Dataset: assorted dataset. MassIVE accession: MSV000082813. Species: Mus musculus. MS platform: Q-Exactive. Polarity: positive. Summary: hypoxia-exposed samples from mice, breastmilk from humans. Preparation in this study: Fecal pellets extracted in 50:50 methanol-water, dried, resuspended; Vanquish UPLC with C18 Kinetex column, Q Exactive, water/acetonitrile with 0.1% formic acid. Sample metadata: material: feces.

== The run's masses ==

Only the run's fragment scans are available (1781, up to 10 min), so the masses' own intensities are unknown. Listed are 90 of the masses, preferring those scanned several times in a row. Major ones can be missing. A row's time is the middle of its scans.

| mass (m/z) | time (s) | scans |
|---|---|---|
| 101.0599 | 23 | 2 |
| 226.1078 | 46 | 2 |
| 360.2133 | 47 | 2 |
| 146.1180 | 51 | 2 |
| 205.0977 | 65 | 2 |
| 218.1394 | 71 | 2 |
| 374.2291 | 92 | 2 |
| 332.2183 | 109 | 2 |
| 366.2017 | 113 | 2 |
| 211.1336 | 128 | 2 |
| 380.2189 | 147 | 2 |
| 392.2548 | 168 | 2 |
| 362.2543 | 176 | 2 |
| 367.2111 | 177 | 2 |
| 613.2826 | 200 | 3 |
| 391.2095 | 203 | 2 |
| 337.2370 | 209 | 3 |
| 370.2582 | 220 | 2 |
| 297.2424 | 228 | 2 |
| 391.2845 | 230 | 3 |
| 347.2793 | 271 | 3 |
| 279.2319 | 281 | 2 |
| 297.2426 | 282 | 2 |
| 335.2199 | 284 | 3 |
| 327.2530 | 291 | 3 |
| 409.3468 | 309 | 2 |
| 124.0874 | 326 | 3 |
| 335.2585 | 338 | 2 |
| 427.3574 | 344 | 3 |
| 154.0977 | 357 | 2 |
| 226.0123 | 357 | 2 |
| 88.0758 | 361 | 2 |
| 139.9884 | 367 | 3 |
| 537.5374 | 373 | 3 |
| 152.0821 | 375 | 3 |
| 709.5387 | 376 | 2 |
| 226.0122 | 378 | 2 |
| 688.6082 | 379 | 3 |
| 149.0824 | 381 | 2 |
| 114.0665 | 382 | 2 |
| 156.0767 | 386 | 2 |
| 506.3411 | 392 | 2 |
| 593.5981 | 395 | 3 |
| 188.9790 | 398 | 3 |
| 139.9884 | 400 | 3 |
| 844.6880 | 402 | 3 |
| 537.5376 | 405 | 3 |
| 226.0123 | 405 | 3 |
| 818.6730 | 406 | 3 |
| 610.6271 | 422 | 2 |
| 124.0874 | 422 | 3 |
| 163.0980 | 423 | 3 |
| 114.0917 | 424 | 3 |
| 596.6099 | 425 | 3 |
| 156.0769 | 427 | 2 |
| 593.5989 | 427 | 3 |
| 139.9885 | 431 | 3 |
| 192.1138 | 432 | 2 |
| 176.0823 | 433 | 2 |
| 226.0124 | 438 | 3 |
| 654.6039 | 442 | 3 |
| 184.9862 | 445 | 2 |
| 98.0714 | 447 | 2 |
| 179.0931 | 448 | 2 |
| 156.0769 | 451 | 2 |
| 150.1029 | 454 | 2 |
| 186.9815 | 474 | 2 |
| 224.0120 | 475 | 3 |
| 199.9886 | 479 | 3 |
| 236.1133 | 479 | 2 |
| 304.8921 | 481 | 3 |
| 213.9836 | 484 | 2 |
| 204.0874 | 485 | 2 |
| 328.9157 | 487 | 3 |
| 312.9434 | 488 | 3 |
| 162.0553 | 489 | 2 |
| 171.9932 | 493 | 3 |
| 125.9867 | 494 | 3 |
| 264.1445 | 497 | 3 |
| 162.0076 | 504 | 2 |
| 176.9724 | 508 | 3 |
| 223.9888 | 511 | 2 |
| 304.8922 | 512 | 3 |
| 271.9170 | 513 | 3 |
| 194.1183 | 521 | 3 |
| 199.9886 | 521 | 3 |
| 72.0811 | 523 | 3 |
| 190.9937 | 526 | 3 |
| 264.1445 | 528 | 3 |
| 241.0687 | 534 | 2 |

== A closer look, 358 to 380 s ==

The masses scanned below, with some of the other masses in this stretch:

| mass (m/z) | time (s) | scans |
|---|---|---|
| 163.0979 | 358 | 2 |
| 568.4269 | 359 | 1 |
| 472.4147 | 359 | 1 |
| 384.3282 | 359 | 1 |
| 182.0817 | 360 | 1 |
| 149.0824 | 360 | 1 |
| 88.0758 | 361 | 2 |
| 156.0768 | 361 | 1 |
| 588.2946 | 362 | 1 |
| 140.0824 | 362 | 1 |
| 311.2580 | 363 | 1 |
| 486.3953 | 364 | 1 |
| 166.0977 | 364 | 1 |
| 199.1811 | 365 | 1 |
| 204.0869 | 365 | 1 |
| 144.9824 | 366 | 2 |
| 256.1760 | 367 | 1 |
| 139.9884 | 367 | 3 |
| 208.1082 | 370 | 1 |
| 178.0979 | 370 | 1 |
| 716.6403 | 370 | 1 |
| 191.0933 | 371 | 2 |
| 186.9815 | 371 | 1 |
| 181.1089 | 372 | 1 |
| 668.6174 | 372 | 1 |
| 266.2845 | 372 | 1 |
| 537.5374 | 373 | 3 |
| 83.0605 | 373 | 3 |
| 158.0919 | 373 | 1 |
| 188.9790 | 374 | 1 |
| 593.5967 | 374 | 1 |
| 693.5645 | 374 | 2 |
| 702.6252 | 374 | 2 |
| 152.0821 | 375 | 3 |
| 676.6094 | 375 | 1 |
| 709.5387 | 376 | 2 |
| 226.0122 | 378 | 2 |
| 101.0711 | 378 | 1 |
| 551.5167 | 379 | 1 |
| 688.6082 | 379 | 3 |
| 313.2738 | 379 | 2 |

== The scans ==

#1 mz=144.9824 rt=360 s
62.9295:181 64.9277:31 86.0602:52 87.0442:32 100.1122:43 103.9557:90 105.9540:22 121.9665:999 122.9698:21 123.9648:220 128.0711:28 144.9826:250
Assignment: Likely inorganic or metal-containing ion. (p = 0.80)

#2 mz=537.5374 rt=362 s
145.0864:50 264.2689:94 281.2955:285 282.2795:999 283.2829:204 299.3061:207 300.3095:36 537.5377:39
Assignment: [M+H]+ of C34H68N2O2; a weak lead is N-[2-(hexadecanoylamino)ethyl]hexadecanamide, CCCCCCCCCCCCCCCC(=O)NCCNC(=O)CCCCCCCCCCCCCCC or something close to it. (p = 0.68). Class: Fatty Acyls.
Annotated peaks: 264.2689 = C18H34N+; 281.2955 = C18H37N2+; 282.2795 = C18H36NO+; 299.3061 = C18H39N2O+; 537.5377 = C34H69N2O2+ (precursor)

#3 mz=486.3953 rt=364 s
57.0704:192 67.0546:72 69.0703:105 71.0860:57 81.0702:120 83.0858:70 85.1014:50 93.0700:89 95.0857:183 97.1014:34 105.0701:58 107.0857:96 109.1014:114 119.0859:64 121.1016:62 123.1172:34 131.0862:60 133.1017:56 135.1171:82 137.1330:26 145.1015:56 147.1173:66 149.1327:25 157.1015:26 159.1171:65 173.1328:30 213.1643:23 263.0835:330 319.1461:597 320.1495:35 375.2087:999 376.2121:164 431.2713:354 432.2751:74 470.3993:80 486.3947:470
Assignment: Best ion formula, uncertain: C31H52NO3+. Another ion of the same compound would help confirm this. Some main peaks are unassigned, so the spectrum may be mixed.

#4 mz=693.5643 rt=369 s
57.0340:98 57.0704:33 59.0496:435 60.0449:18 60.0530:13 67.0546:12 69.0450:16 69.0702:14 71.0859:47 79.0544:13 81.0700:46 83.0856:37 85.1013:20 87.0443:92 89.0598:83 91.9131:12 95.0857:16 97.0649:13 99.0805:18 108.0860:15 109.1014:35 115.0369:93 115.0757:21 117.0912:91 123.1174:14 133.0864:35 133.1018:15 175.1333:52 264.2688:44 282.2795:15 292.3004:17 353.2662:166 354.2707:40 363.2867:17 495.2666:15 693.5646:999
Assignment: Best ion formula, uncertain: C40H78NaO7+. (p = 0.78).
Annotated peaks: 57.0340 = C3H5O+; 57.0704 = C4H9+; 59.0496 = C3H7O+; 71.0859 = C5H11+; 81.0700 = C6H9+; 83.0856 = C6H11+; 85.1013 = C6H13+; 87.0443 = C4H7O2+; 99.0805 = C6H11O+; 109.1014 = C8H13+; 115.0369 = C3H8NaO3+; 115.0757 = C6H11O2+; 117.0912 = C6H13O2+; 175.1333 = C9H19O3+; 353.2662 = C19H38NaO4+; 693.5646 = C40H78NaO7+ (precursor)

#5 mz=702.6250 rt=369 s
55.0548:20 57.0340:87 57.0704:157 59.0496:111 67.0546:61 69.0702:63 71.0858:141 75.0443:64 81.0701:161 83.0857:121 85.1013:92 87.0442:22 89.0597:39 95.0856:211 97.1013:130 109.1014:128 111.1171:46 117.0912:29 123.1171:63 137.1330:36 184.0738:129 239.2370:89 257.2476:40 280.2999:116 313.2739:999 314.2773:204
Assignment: Likely formula C41H80O7 ([M+NH4]+, ion C41H84NO7+). (p = 0.72).
Annotated peaks: 57.0340 = C3H5O+; 57.0704 = C4H9+; 59.0496 = C3H7O+; 67.0546 = C5H7+; 69.0702 = C5H9+; 71.0858 = C5H11+; 75.0443 = C3H7O2+; 81.0701 = C6H9+; 83.0857 = C6H11+; 85.1013 = C6H13+; 95.0856 = C7H11+; 97.1013 = C7H13+; 109.1014 = C8H13+; 111.1171 = C8H15+; 123.1171 = C9H15+; 239.2370 = C16H31O+; 257.2476 = C16H33O2+; 280.2999 = C19H38N+; 313.2739 = C19H37O3+

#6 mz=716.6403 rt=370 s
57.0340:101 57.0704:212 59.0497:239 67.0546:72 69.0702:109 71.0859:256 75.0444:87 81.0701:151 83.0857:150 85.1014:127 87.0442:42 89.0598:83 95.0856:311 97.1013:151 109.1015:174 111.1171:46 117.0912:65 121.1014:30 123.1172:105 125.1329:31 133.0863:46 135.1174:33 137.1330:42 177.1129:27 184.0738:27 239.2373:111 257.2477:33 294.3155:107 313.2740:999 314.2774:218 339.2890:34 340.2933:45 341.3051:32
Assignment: Ranked ion formulas (unconfirmed): C42H86NO7+ 0.90. Under C42H86NO7+: fragment formulas: 313.2740 C19H37O3+, 294.3155 C20H40N+, 239.2373 C16H31O+, 137.1330 C10H17+, 123.1172 C9H15+, 117.0912 C6H13O2+, 111.1171 C8H15+, 109.1015 C8H13+, 97.1013 C7H13+, 95.0856 C7H11+, 87.0442 C4H7O2+, 85.1014 C6H13+, 83.0857 C6H11+, 81.0701 C6H9+, 75.0444 C3H7O2+, 71.0859 C5H11+, 69.0702 C5H9+, 67.0546 C5H7+, 59.0497 C3H7O+, 57.0704 C4H9+, 57.0340 C3H5O+. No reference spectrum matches.

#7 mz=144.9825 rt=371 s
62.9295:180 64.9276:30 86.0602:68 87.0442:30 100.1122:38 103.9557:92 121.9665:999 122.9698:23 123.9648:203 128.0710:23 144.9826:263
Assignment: Likely inorganic or metal-containing ion. (p = 0.80)

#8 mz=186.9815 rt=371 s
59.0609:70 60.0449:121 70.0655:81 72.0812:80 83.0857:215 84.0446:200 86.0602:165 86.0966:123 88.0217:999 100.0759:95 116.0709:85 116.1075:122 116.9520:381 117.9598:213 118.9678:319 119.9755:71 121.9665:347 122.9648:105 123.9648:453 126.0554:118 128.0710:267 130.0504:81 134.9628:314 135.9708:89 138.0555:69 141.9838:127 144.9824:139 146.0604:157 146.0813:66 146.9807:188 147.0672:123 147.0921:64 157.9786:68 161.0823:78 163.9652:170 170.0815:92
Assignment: Likely inorganic or metal-containing ion. This scan alone may not settle the call. (p = 0.78)

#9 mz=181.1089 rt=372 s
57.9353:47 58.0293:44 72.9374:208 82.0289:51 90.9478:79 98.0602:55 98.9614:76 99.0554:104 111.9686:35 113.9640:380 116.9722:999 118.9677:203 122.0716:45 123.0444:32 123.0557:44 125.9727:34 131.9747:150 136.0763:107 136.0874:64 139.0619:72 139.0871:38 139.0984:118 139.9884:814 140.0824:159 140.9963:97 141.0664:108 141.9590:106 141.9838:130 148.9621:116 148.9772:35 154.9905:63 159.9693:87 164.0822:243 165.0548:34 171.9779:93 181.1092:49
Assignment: Best ion formula, uncertain: C8H13N4O+. Another ion of the same compound would help confirm this. Some main peaks are unassigned, so the spectrum may be mixed.

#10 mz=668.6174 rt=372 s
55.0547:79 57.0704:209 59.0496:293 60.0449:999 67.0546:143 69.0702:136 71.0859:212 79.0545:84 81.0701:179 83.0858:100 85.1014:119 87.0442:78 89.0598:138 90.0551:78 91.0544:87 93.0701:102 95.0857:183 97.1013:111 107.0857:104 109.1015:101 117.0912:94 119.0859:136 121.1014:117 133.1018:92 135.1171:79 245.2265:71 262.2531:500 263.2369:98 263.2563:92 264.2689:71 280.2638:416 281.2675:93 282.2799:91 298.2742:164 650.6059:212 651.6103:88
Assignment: Likely formula C41H81NO5 ([M+H]+, ion C41H82NO5+). (p = 0.86).
Annotated peaks: 55.0547 = C4H7+; 57.0704 = C4H9+; 59.0496 = C3H7O+; 60.0449 = C2H6NO+; 67.0546 = C5H7+; 69.0702 = C5H9+; 71.0859 = C5H11+; 79.0545 = C6H7+; 81.0701 = C6H9+; 83.0858 = C6H11+; 85.1014 = C6H13+; 87.0442 = C4H7O2+; 90.0551 = C3H8NO2+; 91.0544 = C7H7+; 93.0701 = C7H9+; 95.0857 = C7H11+; 97.1013 = C7H13+; 107.0857 = C8H11+; 109.1015 = C8H13+; 117.0912 = C6H13O2+; 119.0859 = C9H11+; 133.1018 = C10H13+; 135.1171 = C10H15+; 245.2265 = C18H29+; 262.2531 = C18H32N+; 263.2369 = C18H31O+; 264.2689 = C18H34N+; 280.2638 = C18H34NO+; 282.2799 = C18H36NO+; 298.2742 = C18H36NO2+

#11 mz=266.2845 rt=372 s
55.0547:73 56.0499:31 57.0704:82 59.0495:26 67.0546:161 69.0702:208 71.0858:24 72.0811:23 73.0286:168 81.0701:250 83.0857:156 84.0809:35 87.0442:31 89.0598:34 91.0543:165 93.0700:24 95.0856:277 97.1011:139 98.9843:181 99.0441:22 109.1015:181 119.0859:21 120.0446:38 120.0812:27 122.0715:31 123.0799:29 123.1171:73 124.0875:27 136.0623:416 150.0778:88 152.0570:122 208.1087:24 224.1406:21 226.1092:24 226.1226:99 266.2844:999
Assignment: Ion formula C18H36N+; adduct and structure open. (p = 0.97).
Annotated peaks: 55.0547 = C4H7+; 56.0499 = C3H6N+; 57.0704 = C4H9+; 67.0546 = C5H7+; 69.0702 = C5H9+; 71.0858 = C5H11+; 72.0811 = C4H10N+; 81.0701 = C6H9+; 83.0857 = C6H11+; 84.0809 = C5H10N+; 93.0700 = C7H9+; 95.0856 = C7H11+; 97.1011 = C7H13+; 109.1015 = C8H13+; 123.1171 = C9H15+; 266.2844 = C18H36N+ (precursor)

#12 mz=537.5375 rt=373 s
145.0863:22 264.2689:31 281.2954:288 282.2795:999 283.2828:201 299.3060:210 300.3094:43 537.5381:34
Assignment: [M+H]+ of C34H68N2O2; a weak lead is N-[2-(hexadecanoylamino)ethyl]hexadecanamide, CCCCCCCCCCCCCCCC(=O)NCCNC(=O)CCCCCCCCCCCCCCC or something close to it. (p = 0.68). Class: Fatty Acyls.
Annotated peaks: 281.2954 = C18H37N2+; 282.2795 = C18H36NO+; 299.3060 = C18H39N2O+; 537.5381 = C34H69N2O2+ (precursor)

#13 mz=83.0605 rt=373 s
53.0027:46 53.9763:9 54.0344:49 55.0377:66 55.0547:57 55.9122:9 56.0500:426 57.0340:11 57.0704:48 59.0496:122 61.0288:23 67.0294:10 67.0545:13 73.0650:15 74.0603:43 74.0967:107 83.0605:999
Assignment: Likely formula C4H6N2 ([M+H]+, ion C4H7N2+).

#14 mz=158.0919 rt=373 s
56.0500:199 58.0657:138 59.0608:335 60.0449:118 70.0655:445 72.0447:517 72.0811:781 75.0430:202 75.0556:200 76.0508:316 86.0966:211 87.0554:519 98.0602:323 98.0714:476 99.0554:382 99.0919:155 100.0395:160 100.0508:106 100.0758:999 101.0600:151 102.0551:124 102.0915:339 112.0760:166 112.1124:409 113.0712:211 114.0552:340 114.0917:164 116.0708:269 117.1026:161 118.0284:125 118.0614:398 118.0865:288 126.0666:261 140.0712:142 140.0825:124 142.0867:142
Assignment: Precursor loses H2O to 140.0825, CH4O to 126.0666, CH3NO to 113.0712, C2H4O2 to 98.0714. Small ions: 140.0825 C6H10N3O+, 126.0666 C5H8N3O+, 116.0708 C5H10NO2+, 114.0917 C6H12NO+, 114.0552 C5H8NO2+, 113.0712 C5H9N2O+, 112.0760 C6H10NO+, 102.0915 C5H12NO+, 102.0551 C4H8NO2+, 101.0600 C5H9O2+, 100.0758 C5H10NO+, 100.0508 C3H6N3O+, 100.0395 C4H6NO2+, 99.0919 C5H11N2+, 99.0554 C4H7N2O+, 98.0714 C4H8N3+, 98.0602 C5H8NO+, 87.0554 C3H7N2O+, 86.0966 C5H12N+, 75.0556 C2H7N2O+, 72.0811 C4H10N+, 72.0447 C3H6NO+, 70.0655 C4H8N+, 60.0449 C2H6NO+, 59.0608 C2H7N2+, 58.0657 C3H8N+, 56.0500 C3H6N+. Often a marker: 86.0966 (leucine or isoleucine immonium), 70.0655 (proline immonium); isomers are possible. No formula scored well. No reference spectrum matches.

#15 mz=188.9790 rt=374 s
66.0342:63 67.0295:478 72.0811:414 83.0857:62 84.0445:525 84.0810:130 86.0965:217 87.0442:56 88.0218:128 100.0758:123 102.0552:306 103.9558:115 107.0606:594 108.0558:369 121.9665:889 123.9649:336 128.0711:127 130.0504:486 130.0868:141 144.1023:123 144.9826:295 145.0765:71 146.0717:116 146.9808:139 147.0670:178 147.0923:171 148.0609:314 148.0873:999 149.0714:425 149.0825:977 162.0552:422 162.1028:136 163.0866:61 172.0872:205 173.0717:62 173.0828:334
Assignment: No formula scored well. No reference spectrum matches.

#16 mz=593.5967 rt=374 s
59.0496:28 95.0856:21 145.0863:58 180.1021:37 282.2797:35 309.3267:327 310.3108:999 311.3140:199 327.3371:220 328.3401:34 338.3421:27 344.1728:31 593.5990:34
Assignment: [M+H]+ of C38H76N2O2; probably CCCCCCCCCCCCCCCCCC(=O)NCCNC(=O)CCCCCCCCCCCCCCCCC or a near isomer. (p = 0.75). Class: Fatty Acyls.
Annotated peaks: 309.3267 = C20H41N2+; 310.3108 = C20H40NO+; 327.3371 = C20H43N2O+; 593.5990 = C38H77N2O2+ (precursor)

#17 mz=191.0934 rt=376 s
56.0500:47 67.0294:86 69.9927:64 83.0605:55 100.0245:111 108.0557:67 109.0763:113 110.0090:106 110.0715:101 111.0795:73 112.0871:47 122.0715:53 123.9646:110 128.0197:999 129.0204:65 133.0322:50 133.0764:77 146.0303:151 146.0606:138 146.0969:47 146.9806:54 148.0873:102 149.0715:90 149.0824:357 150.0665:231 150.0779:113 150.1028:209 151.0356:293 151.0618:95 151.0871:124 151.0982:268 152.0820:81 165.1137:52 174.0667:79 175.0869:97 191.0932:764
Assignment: Precursor loses C2H2O to 149.0824, HNCO to 148.0873. Small ions: 151.0982 C7H11N4+, 151.0618 C6H7N4O+, 150.0779 C6H8N5+, 149.0824 C7H9N4+, 148.0873 C8H10N3+, 133.0764 C8H9N2+, 122.0715 C6H8N3+, 110.0715 C5H8N3+, 109.0763 C6H9N2+, 108.0557 C5H6N3+, 83.0605 C4H7N2+, 67.0294 C3H3N2+. No formula scored well. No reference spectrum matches.

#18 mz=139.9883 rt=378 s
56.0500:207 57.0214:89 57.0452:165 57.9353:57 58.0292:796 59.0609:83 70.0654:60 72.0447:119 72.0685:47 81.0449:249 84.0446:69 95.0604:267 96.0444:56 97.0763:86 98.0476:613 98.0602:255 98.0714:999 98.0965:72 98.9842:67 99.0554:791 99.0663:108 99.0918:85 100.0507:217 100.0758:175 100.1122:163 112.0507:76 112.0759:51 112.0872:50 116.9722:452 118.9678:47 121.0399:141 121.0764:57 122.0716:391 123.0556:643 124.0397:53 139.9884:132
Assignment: No formula scored well. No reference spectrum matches.

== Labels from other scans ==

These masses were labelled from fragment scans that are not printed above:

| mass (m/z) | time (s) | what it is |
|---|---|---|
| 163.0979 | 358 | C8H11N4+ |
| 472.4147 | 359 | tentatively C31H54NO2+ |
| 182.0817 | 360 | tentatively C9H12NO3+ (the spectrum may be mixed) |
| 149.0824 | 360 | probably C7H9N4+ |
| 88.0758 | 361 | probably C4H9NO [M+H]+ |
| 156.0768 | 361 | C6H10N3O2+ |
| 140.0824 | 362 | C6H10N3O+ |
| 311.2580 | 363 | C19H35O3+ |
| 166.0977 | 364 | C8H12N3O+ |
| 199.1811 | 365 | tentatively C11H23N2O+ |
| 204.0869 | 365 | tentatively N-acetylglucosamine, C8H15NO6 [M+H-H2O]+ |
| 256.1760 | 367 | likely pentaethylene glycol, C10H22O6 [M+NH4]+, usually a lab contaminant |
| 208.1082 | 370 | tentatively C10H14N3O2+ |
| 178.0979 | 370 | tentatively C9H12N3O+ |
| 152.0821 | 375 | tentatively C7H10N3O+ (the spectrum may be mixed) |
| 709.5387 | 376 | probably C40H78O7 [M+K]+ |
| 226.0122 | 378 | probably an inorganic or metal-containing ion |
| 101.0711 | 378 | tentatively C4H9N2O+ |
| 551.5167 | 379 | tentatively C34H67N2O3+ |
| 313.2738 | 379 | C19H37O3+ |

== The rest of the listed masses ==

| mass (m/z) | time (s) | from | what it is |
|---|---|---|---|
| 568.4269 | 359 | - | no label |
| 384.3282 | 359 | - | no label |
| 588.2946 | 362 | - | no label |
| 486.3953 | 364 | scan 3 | tentatively C31H52NO3+ (the spectrum may be mixed) |
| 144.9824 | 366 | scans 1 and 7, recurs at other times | probably an inorganic or metal-containing ion (perhaps background, or a peak's tail) |
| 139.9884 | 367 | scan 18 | no label |
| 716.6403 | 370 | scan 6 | no label |
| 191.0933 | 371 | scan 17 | no label |
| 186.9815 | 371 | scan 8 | probably an inorganic or metal-containing ion |
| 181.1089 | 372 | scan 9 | tentatively C8H13N4O+ (the spectrum may be mixed) |
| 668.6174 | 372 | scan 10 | probably C41H81NO5 [M+H]+ |
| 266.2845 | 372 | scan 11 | C18H36N+ |
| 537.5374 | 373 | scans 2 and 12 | tentatively N-[2-(hexadecanoylamino)ethyl]hexadecanamide or an isomer, C34H68N2O2 [M+H]+, usually a lab contaminant |
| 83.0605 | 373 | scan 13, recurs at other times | probably C4H6N2 [M+H]+ (perhaps background, or a peak's tail) |
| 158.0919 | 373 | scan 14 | no label |
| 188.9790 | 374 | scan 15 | no label |
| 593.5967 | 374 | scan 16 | likely CCCCCCCCCCCCCCCCCC(=O)NCCNC(=O)CCCCCCCCCCCCCCCCC or an isomer, C38H76N2O2 [M+H]+, usually a lab contaminant |
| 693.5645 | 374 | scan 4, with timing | probably [M+Na]+ of the molecule that gives 709.5387 (C40H78O7) |
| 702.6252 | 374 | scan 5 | probably C41H80O7 [M+NH4]+ |
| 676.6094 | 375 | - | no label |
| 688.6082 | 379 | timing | probably [M+NH4]+ of the molecule that gives 709.5387 (C40H78O7) |

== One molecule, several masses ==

- At 376 s, 3 masses probably come from one molecule, C40H78O7: 709.5387 [M+K]+, 693.5645 [M+Na]+ and 688.6082 [M+NH4]+.